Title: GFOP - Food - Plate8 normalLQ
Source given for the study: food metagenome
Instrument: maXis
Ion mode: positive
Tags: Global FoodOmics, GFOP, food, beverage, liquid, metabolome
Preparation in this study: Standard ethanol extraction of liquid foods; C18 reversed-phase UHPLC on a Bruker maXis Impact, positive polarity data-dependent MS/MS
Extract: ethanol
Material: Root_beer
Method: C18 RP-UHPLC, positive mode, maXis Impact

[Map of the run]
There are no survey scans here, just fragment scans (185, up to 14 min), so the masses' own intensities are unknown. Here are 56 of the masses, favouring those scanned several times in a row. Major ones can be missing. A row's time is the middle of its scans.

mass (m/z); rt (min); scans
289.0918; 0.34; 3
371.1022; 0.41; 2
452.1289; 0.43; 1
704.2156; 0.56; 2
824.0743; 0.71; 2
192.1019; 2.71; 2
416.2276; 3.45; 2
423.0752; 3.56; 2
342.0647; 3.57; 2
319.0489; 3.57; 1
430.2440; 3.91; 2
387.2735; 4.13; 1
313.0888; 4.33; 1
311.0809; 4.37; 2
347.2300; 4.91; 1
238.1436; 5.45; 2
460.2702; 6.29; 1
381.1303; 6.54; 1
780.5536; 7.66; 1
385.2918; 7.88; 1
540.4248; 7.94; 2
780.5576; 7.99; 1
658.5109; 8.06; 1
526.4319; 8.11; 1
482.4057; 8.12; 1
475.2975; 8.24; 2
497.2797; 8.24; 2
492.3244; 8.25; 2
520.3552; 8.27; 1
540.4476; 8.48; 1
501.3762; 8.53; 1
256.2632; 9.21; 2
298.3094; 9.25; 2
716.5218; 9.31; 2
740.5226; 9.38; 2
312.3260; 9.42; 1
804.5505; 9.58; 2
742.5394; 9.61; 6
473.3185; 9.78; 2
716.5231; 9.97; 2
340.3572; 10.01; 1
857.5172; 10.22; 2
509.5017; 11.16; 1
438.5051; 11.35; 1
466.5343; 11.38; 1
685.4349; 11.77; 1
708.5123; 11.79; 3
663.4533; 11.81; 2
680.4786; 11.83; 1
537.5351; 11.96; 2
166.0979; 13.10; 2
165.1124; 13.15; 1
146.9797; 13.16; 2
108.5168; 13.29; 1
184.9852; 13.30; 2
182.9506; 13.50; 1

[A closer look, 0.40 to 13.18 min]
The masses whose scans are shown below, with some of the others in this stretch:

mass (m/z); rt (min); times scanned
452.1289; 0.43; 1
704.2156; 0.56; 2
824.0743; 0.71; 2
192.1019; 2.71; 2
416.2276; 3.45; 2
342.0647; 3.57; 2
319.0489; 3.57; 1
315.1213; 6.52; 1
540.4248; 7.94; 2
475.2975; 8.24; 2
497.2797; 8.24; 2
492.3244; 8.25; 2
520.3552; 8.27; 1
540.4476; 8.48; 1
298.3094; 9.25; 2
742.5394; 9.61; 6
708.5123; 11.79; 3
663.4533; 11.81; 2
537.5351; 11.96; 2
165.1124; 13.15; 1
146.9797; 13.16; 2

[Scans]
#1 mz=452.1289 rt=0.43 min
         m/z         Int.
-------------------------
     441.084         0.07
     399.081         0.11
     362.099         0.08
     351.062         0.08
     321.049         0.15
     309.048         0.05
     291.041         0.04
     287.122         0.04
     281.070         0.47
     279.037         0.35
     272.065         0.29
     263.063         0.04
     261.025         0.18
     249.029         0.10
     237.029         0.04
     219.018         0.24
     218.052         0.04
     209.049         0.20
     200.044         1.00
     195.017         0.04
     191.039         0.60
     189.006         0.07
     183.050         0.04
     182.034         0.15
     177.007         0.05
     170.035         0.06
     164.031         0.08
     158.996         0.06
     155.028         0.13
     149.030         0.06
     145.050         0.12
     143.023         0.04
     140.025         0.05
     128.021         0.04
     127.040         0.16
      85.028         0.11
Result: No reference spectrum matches. No formula scored well. Losses from the precursor: C6H12O6 to 272.065. Low-mass fragments fit 85.028 C4H5O2+.

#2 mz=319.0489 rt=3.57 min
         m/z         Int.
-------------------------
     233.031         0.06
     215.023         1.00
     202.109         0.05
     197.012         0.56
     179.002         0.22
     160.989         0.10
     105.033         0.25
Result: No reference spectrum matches. Ranked ion formulas (unconfirmed): C13H11N4O4S+ 0.39.

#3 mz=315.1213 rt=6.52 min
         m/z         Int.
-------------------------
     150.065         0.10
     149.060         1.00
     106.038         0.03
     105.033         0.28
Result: [M+H]+ of C18H18O5, probably Diethylene glycol dibenzoate, O=C(OCCOCCOC(=O)c1ccccc1)c1ccccc1.
Peak formulas, by exact mass:
149.060 C9H9O2+ (*CCOC(=O)c1ccccc1)
105.033 C7H5O+ benzoyl
Ranked candidates for C18H18O5 [M+H]+:
0.84 Diethylene glycol dibenzoate, O=C(OCCOCCOC(=O)c1ccccc1)c1ccccc1
0.16 not listed

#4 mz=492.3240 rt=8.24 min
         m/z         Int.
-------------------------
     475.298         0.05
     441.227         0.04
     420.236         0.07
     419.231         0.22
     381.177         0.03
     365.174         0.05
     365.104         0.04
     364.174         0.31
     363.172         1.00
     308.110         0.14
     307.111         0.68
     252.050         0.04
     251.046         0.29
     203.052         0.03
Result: Tentatively bis(2,4-ditert-butylphenyl) hydrogen phosphate, CC(C)(C)c1ccc(OP(=O)(O)Oc2ccc(C(C)(C)C)cc2C(C)(C)C)c(C(C)(C)C)c1 (C28H43O4P, [M+NH4]+). Likely class: Organic phosphoric acids and derivatives.
Peak formulas, by exact mass:
475.298 C28H44O4P+
419.231 C24H36O4P+
363.172 C20H28O4P+
307.111 C16H20O4P+
251.046 C12H12O4P+
Ranked candidates for C28H43O4P [M+NH4]+:
0.63 bis(2,4-ditert-butylphenyl) hydrogen phosphate, CC(C)(C)c1ccc(OP(=O)(O)Oc2ccc(C(C)(C)C)cc2C(C)(C)C)c(C(C)(C)C)c1
0.04 bis(2,6-ditert-butylphenyl) hydrogen phosphate, CC(C)(C)c1cccc(C(C)(C)C)c1OP(=O)(O)Oc1c(C(C)(C)C)cccc1C(C)(C)C
0.03 bis(3,5-ditert-butylphenyl) hydrogen phosphate, CC(C)(C)c1cc(OP(=O)(O)Oc2cc(C(C)(C)C)cc(C(C)(C)C)c2)cc(C(C)(C)C)c1
0.30 not listed

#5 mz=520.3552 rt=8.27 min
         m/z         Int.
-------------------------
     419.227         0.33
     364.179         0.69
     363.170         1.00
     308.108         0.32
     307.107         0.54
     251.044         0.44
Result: Tentatively bis(2,4-ditert-butylphenyl) ethyl phosphate, CCOP(=O)(Oc1ccc(C(C)(C)C)cc1C(C)(C)C)Oc1ccc(C(C)(C)C)cc1C(C)(C)C (C30H47O4P, [M+NH4]+).
Peak formulas, by exact mass:
364.179 C20H29O4P+•
363.170 C20H28O4P+
307.107 C16H20O4P+
Ranked candidates for C30H47O4P [M+NH4]+:
0.66 bis(2,4-ditert-butylphenyl) ethyl phosphate, CCOP(=O)(Oc1ccc(C(C)(C)C)cc1C(C)(C)C)Oc1ccc(C(C)(C)C)cc1C(C)(C)C
0.34 not listed

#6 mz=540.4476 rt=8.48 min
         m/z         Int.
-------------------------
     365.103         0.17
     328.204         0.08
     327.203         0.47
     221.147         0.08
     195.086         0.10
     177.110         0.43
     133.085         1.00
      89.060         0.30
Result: Tentatively CCCCCCCCCCCCCCOCCOCCOCCOCCOCCOCCOCCO or a related isomer (C28H58O8, [M+NH4]+). Likely class: Organooxygen compounds.
Peak formulas, by exact mass:
195.086 C7H15O6+

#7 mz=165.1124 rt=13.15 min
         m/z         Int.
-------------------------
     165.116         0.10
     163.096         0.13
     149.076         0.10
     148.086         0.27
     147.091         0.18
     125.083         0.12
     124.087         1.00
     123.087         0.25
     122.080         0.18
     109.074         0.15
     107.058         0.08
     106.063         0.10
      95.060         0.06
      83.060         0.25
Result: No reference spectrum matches. Ranked ion formulas (unconfirmed): C8H13N4+ 0.76. Assuming C8H13N4+: assigned ions: 148.086 C8H10N3+, 125.083 C5H9N4+, 124.087 C6H10N3+, 95.060 C5H7N2+, 83.060 C4H7N2+. Losses from the precursor: NH3 to 148.086.

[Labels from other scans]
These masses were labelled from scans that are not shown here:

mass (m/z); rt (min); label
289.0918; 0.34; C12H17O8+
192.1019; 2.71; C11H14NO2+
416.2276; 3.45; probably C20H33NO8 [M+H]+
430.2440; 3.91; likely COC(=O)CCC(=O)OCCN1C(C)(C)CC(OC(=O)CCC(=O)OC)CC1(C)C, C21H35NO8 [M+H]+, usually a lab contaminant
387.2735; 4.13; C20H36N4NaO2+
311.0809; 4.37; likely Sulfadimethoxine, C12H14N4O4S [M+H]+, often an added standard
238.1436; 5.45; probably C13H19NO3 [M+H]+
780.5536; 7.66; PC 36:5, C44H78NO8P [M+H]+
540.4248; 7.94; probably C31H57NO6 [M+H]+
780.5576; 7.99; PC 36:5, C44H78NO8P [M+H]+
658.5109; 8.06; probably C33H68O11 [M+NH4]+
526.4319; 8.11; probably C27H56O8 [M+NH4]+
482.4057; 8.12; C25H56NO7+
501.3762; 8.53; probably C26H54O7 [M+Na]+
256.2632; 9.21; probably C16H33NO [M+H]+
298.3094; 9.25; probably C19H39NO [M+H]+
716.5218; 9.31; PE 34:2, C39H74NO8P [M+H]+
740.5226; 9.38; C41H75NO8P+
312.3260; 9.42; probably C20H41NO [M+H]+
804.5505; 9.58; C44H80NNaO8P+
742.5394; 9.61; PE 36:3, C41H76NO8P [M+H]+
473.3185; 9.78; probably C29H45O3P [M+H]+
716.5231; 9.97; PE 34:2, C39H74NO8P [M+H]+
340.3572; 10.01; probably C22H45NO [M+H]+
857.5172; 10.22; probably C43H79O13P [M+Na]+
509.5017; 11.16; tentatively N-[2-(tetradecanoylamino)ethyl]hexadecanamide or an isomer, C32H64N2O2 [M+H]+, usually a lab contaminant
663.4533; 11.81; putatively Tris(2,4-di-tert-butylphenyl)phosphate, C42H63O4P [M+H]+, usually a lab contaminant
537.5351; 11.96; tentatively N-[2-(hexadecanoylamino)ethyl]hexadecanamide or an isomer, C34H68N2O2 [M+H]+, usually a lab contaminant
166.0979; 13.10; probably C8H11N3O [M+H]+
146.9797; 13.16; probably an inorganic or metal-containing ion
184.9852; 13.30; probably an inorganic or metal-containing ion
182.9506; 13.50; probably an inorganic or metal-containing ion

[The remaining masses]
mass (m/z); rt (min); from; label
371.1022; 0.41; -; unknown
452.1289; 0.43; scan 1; unknown
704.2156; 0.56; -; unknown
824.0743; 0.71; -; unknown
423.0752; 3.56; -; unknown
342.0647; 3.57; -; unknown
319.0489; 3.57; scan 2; unknown
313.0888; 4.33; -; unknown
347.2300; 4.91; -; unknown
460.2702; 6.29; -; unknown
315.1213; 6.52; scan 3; likely Diethylene glycol dibenzoate, C18H18O5 [M+H]+, usually a lab contaminant
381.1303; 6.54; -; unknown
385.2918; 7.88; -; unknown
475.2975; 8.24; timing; probably [M+H]+ of the molecule that gives 492.3244 (C28H43O4P), usually a lab contaminant
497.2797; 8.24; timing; probably [M+Na]+ of the molecule that gives 492.3244 (C28H43O4P), usually a lab contaminant
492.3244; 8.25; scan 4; tentatively bis(2,4-ditert-butylphenyl) hydrogen phosphate, C28H43O4P [M+NH4]+, usually a lab contaminant
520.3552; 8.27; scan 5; tentatively bis(2,4-ditert-butylphenyl) ethyl phosphate, C30H47O4P [M+NH4]+, usually a lab contaminant
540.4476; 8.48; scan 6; tentatively CCCCCCCCCCCCCCOCCOCCOCCOCCOCCOCCOCCO or an isomer, C28H58O8 [M+NH4]+, usually a lab contaminant
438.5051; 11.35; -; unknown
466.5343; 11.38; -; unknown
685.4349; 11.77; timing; probably [M+Na]+ of the molecule that gives 663.4533 (putatively Tris(2,4-di-tert-butylphenyl)phosphate), usually a lab contaminant
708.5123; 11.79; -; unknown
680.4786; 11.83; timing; probably [M+NH4]+ of the molecule that gives 663.4533 (putatively Tris(2,4-di-tert-butylphenyl)phosphate), usually a lab contaminant
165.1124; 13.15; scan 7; unknown
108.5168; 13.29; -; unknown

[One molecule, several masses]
- At 8.25 min, 3 masses probably come from one molecule, tentatively bis(2,4-ditert-butylphenyl) hydrogen phosphate (C28H43O4P), usually a lab contaminant: 492.3244 [M+NH4]+, 475.2975 [M+H]+ and 497.2797 [M+Na]+.
- At 11.81 min, 3 masses probably come from one molecule, putatively Tris(2,4-di-tert-butylphenyl)phosphate (C42H63O4P), usually a lab contaminant: 663.4533 [M+H]+, 685.4349 [M+Na]+ and 680.4786 [M+NH4]+.